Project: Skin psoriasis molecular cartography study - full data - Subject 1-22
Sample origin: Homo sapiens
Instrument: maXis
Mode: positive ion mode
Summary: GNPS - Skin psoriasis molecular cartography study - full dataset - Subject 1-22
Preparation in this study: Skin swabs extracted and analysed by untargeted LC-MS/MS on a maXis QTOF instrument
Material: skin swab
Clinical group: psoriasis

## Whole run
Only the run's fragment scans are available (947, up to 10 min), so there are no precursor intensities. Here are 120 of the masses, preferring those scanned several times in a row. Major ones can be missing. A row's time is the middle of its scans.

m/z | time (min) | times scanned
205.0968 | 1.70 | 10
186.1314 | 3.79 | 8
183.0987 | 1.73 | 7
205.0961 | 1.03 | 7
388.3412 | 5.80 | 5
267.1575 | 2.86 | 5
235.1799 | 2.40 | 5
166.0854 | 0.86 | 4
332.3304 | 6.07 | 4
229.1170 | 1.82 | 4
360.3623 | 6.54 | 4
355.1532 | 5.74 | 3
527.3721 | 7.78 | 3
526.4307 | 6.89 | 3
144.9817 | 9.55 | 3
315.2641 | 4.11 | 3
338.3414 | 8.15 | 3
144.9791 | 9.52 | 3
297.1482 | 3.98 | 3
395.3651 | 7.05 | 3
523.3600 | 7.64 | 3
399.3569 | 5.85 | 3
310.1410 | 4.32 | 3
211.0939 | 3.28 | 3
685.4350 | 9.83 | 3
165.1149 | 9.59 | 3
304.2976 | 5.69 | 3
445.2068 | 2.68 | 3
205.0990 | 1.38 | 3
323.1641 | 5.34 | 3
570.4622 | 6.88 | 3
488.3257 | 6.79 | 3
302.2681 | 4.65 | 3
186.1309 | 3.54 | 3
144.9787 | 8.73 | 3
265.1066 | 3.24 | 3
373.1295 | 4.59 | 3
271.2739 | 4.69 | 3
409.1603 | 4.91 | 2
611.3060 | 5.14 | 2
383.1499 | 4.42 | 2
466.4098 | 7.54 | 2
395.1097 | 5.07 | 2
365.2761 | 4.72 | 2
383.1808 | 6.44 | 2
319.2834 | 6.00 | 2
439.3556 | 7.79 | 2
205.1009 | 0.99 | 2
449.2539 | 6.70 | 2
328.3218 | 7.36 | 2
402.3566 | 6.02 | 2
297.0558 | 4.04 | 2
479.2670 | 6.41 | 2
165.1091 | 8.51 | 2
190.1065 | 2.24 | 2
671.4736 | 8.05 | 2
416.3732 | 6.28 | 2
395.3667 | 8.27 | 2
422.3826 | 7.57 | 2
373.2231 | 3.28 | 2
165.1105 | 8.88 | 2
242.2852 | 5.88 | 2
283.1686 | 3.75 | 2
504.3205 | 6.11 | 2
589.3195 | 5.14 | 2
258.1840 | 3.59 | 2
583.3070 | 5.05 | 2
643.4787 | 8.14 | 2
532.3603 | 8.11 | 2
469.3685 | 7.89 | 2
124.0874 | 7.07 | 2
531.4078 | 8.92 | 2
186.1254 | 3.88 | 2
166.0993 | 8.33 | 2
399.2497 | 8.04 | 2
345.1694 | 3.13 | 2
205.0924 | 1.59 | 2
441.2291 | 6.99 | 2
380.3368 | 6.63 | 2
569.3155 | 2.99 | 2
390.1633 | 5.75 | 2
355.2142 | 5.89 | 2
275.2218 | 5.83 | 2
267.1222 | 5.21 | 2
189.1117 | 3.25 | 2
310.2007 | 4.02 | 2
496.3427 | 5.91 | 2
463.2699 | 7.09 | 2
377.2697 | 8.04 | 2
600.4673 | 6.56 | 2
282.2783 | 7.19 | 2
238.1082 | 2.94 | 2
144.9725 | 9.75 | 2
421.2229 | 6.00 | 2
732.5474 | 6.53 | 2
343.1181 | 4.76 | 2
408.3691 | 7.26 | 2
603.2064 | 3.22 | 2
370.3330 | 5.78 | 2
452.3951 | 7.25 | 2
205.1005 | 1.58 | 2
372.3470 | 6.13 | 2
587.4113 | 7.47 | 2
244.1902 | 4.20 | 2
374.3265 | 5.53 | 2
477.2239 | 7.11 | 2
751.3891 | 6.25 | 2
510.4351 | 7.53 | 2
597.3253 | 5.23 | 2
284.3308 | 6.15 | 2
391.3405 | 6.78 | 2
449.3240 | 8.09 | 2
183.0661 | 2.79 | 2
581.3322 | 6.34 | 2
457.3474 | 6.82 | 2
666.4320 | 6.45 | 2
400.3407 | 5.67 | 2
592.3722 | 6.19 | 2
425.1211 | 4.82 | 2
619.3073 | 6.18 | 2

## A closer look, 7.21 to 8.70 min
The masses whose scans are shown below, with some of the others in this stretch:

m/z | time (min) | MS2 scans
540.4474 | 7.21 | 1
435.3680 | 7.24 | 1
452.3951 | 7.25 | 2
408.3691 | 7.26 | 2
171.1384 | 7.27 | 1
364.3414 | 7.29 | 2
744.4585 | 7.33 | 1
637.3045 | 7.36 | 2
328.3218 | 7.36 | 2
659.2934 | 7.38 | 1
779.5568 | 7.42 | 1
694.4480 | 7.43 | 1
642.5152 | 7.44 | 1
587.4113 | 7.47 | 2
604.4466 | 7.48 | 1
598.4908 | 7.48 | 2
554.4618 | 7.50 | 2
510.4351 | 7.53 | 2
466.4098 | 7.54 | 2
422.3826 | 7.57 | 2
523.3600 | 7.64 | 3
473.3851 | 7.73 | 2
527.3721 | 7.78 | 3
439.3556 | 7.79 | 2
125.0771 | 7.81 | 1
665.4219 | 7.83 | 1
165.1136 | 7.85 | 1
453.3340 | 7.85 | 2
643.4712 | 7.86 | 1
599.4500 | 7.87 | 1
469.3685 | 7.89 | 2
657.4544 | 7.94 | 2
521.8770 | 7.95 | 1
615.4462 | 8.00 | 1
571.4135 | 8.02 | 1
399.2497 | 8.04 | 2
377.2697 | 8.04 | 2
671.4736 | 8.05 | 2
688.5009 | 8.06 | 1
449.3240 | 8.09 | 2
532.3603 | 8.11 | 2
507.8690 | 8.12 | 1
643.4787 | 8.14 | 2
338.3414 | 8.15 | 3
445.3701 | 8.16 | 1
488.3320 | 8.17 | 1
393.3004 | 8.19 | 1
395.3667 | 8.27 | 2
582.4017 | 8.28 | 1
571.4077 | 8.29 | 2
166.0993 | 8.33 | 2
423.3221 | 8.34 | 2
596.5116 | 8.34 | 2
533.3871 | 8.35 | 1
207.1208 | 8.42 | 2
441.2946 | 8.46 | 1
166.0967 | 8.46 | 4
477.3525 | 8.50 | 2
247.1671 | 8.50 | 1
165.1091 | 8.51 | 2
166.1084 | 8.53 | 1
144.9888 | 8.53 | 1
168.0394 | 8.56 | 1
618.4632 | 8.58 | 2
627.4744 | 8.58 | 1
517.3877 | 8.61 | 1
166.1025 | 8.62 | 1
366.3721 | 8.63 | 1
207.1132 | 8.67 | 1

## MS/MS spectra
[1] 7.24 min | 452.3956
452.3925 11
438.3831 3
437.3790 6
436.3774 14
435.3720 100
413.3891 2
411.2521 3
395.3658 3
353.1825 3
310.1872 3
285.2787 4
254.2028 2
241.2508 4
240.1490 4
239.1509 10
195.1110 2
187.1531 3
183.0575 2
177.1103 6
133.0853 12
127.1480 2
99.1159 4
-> Best ion formula, uncertain: C24H54NO6+. Another ion of the same compound would help confirm this.

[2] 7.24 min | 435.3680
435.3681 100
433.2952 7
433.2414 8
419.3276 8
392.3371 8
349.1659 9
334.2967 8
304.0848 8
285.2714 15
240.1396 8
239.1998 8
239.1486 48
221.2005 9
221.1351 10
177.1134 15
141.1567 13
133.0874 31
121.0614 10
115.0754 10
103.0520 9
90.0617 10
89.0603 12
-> Best ion formula, uncertain: C24H51O6+.

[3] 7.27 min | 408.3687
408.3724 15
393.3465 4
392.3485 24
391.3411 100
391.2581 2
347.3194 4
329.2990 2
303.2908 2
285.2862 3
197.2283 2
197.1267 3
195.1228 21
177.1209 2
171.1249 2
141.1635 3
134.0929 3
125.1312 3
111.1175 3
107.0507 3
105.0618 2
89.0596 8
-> Tentatively 2-[2-[2-(2-tetradecoxyethoxy)ethoxy]ethoxy]ethanol, CCCCCCCCCCCCCCOCCOCCOCCOCCO or a related isomer (C22H46O5, [M+NH4]+). Class: Organooxygen compounds.
Peaks:
- 195.1228 C8H19O5+
- 391.3411 C22H47O5+ (loss of NH3)
- 408.3724 precursor

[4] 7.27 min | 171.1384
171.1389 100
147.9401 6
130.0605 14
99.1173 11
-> Best ion formula, uncertain: C10H19O2+. May be an in-source fragment.

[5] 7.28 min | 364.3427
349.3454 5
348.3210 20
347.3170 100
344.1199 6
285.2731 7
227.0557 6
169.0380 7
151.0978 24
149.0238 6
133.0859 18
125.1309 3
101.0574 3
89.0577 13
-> Tentatively 2-[2-(2-tetradecoxyethoxy)ethoxy]ethanol, CCCCCCCCCCCCCCOCCOCCOCCO or a related isomer (C20H42O4, [M+NH4]+). Class: Organooxygen compounds.
Peaks:
- 347.3170 C20H43O4+ (loss of NH3)

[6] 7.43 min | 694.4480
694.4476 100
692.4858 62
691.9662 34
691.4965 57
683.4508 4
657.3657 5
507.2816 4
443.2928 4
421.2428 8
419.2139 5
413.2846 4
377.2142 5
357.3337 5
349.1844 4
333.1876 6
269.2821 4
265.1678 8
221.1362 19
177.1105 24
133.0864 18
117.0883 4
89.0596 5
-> Low-mass fragments fit 133.0864 C6H13O3+, 89.0596 C4H9O2+. Often a marker: 133.0864 (polyethylene glycol unit); isomers are possible.

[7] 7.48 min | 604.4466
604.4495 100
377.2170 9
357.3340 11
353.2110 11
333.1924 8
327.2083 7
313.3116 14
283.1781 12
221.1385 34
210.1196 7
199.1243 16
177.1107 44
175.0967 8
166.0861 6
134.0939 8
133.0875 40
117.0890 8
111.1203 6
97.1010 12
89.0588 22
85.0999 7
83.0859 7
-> Low-mass fragments fit 97.1010 C7H13+, 89.0588 C4H9O2+, 85.0999 C6H13+, 83.0859 C6H11+. Often a marker: 89.0588 (polyethylene glycol unit); isomers are possible.

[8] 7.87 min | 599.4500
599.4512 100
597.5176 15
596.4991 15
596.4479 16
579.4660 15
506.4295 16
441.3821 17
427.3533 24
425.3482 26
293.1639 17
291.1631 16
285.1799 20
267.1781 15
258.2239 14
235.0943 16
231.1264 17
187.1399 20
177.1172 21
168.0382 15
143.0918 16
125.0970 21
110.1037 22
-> Low-mass fragments fit 143.0918 C5H11N4O+, 125.0970 C8H13O+.

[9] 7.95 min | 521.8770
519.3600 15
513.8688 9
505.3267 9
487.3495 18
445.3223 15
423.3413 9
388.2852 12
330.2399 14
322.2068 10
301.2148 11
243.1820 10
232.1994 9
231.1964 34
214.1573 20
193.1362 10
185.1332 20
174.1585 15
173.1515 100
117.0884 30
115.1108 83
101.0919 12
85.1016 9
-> Low-mass fragments fit 85.1016 C6H13+.

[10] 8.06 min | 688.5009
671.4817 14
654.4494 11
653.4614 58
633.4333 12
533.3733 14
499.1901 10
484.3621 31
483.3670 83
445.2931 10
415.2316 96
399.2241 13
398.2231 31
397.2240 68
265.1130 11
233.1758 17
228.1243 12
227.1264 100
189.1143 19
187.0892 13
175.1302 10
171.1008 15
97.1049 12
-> Composition C37H70NO10+; not identified further. Class: Glycerolipids. A better scan would help confirm this.
Peaks:
- 171.1008 C9H15O3+
- 189.1143 C12H15NO+•
- 227.1264 C12H19O4+
- 228.1243 C11H18NO4+
- 233.1758 C12H25O4+
- 415.2316 C21H35O8+
- 483.3670 C28H51O6+
- 484.3621 C27H50NO6+
- 653.4614 C37H65O9+ (loss of H2O + NH3)

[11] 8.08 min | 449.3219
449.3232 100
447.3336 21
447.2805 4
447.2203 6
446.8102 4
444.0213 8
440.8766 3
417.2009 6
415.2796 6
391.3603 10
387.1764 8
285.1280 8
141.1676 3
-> Best ion formula, uncertain: C25H46NaO5+. Another ion of the same compound would help confirm this.

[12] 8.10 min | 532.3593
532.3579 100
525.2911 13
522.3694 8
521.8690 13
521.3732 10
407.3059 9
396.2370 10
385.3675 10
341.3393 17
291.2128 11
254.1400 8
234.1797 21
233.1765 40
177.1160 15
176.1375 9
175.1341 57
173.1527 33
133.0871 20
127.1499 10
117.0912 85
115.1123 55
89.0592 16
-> Low-mass fragments fit 115.1123 C7H15O+, 89.0592 C4H9O2+. Often a marker: 89.0592 (polyethylene glycol unit); isomers are possible.

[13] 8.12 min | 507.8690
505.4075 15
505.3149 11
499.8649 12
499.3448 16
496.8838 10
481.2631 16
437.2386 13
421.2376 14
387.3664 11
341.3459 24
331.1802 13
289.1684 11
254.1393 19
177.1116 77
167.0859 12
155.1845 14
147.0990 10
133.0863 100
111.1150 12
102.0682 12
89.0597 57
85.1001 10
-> Low-mass fragments fit 89.0597 C4H9O2+, 85.1001 C6H13+. Often a marker: 89.0597 (polyethylene glycol unit); isomers are possible.

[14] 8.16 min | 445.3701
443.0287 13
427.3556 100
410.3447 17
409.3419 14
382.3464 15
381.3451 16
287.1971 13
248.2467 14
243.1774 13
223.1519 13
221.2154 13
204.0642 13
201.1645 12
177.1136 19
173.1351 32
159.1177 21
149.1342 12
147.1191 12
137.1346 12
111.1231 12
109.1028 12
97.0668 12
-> Best ion formula, uncertain: C29H49O3+. A better scan would help confirm this. Some main peaks are unassigned, so the spectrum may be mixed.

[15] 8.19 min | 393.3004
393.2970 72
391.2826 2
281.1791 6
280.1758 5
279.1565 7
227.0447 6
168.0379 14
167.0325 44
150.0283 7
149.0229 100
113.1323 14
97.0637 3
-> Ion C22H42NaO4+, likely [M+Na]+ of C22H42O4; structure open.

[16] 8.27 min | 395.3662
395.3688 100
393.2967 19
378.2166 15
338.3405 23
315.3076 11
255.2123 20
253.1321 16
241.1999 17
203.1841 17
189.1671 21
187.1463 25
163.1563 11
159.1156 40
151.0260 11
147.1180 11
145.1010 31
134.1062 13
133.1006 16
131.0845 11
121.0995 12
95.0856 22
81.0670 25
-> Composition C29H47+; not identified further. A better scan would help confirm this.

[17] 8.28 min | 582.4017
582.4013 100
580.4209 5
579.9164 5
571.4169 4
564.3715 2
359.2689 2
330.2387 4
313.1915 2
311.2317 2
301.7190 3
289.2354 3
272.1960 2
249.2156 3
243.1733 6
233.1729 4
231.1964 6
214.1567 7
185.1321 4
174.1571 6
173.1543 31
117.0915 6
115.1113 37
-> Low-mass fragments fit 173.1543 C10H21O2+, 117.0915 C6H13O2+.

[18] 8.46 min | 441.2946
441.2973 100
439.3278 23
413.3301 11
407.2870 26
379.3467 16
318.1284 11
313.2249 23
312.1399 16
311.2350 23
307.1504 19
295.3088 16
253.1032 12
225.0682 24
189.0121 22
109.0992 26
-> Best ion formula, uncertain: C26H42NaO4+. A better scan would help confirm this.

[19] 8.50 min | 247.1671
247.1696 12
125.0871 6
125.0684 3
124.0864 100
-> Composition C12H19N6+; not identified further. A better scan would help confirm this.
Peaks:
- 124.0864 C6H10N3+

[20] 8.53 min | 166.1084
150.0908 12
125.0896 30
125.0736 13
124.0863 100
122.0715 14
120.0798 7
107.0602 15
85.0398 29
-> Unassigned.

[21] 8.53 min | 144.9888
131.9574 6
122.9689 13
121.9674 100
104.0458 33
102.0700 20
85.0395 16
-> Likely inorganic or metal-containing ion.

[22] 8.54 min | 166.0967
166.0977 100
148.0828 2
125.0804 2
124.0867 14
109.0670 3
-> Ion C8H12N3O+, likely [M+H]+ of C8H11N3O; structure open.
Possible structures for C8H11N3O [M+H]+ (probability):
- CC(=O)Nc1ccc(C)c(N)n1 (in silico), p=10%
- CC(=O)Nc1cc(C)cc(N)n1 (in silico), p=3%
- not listed, p=87%
Peaks:
- 124.0867 C6H10N3+ (loss of C2H2O)
- 166.0977 precursor

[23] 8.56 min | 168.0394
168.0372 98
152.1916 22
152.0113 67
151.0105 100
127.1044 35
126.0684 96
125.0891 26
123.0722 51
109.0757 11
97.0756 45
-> No confident match or formula.

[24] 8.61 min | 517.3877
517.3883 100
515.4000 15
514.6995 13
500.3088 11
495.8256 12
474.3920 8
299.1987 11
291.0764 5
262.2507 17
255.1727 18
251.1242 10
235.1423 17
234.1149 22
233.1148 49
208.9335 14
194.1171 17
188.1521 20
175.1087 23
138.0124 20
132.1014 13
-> Best ion formula, uncertain: C32H53O5+. A better scan would help confirm this. Some main peaks are unassigned, so the spectrum may be mixed.

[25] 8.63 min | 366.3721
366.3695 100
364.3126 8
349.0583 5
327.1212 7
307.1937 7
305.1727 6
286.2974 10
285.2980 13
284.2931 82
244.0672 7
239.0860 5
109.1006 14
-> Best ion formula, uncertain: C24H48NO+. A better scan would help confirm this.
Possible structures for C24H47NO [M+H]+ (probability):
- N-cyclohexyloctadecanamide, CCCCCCCCCCCCCCCCCC(=O)NC1CCCCC1, p=16%
- N-cyclohexyl-7-ethyl-2-pentylundecanamide, CCCCCC(CCCCC(CC)CCCC)C(=O)NC1CCCCC1, p=4%
- not listed, p=80%
Peaks:
- 109.1006 C8H13+
- 284.2931 C18H38NO+ (loss of C6H10)
- 366.3695 precursor

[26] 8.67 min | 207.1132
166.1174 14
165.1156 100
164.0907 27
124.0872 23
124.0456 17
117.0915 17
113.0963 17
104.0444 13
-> Low-mass fragments fit 117.0915 C6H13O2+. Formula candidates: C11H15N2O2+, score 0.66. The first would be C11H14N2O2 as [M+H]+.

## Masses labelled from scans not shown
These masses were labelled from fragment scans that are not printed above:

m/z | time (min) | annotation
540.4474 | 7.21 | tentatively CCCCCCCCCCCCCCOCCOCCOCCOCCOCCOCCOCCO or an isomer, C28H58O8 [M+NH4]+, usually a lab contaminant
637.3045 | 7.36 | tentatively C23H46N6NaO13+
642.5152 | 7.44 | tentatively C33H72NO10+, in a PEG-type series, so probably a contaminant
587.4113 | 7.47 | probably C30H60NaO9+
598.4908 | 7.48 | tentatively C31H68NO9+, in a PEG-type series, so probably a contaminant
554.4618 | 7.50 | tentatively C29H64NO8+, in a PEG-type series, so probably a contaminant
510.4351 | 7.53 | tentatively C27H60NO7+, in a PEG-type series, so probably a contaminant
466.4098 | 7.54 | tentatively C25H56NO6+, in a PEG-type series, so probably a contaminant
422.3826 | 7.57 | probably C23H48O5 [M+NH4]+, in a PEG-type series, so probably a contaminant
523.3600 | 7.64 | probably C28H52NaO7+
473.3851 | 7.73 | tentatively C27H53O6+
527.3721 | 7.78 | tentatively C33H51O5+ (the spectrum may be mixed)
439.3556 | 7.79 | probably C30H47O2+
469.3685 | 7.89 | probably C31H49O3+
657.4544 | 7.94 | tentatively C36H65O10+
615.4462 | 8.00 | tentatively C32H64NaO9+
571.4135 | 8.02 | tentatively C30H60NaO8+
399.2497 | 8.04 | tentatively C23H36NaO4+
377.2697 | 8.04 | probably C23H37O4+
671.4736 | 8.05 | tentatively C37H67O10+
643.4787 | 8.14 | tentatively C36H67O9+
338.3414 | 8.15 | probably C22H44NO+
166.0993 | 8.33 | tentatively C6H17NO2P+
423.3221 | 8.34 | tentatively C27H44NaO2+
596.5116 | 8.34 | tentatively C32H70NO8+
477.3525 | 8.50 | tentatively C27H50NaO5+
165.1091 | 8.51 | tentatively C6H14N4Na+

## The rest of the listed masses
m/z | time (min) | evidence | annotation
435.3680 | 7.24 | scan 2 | tentatively C24H51O6+
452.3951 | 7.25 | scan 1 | tentatively C24H54NO6+, in a PEG-type series, so probably a contaminant
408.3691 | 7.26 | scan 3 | tentatively 2-[2-[2-(2-tetradecoxyethoxy)ethoxy]ethoxy]ethanol or an isomer, C22H46O5 [M+NH4]+, usually a lab contaminant
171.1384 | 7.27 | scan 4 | tentatively C10H19O2+
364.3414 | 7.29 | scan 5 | tentatively 2-[2-(2-tetradecoxyethoxy)ethoxy]ethanol or an isomer, C20H42O4 [M+NH4]+, usually a lab contaminant
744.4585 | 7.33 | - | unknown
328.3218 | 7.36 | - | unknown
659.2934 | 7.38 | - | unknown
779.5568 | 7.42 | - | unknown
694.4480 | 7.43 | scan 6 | unknown
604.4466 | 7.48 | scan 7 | unknown
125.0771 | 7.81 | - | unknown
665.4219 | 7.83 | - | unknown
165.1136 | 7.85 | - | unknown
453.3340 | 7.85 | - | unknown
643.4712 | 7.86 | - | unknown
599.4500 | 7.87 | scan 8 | unknown
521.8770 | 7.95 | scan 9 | unknown
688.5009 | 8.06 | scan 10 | probably C37H70NO10+
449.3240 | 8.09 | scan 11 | tentatively C25H46NaO5+
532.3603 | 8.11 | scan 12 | unknown
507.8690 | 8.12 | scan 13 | unknown
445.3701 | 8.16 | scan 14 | tentatively C29H49O3+ (the spectrum may be mixed)
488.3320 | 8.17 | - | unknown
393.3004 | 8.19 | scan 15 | probably C22H42O4 [M+Na]+
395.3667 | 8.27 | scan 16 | probably C29H47+
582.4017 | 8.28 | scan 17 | unknown
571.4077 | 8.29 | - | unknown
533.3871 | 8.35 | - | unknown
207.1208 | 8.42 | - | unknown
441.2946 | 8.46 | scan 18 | tentatively C26H42NaO4+
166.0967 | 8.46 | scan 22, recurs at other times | probably C8H11N3O [M+H]+ (perhaps background, or a peak's tail)
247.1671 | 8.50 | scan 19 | probably C12H19N6+
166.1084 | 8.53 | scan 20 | unknown
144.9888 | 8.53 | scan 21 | probably an inorganic or metal-containing ion
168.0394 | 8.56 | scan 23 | unknown
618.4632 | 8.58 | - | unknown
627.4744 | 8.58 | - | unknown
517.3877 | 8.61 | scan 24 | tentatively C32H53O5+ (the spectrum may be mixed)
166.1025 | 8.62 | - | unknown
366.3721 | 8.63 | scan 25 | tentatively C24H48NO+
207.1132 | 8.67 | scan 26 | unknown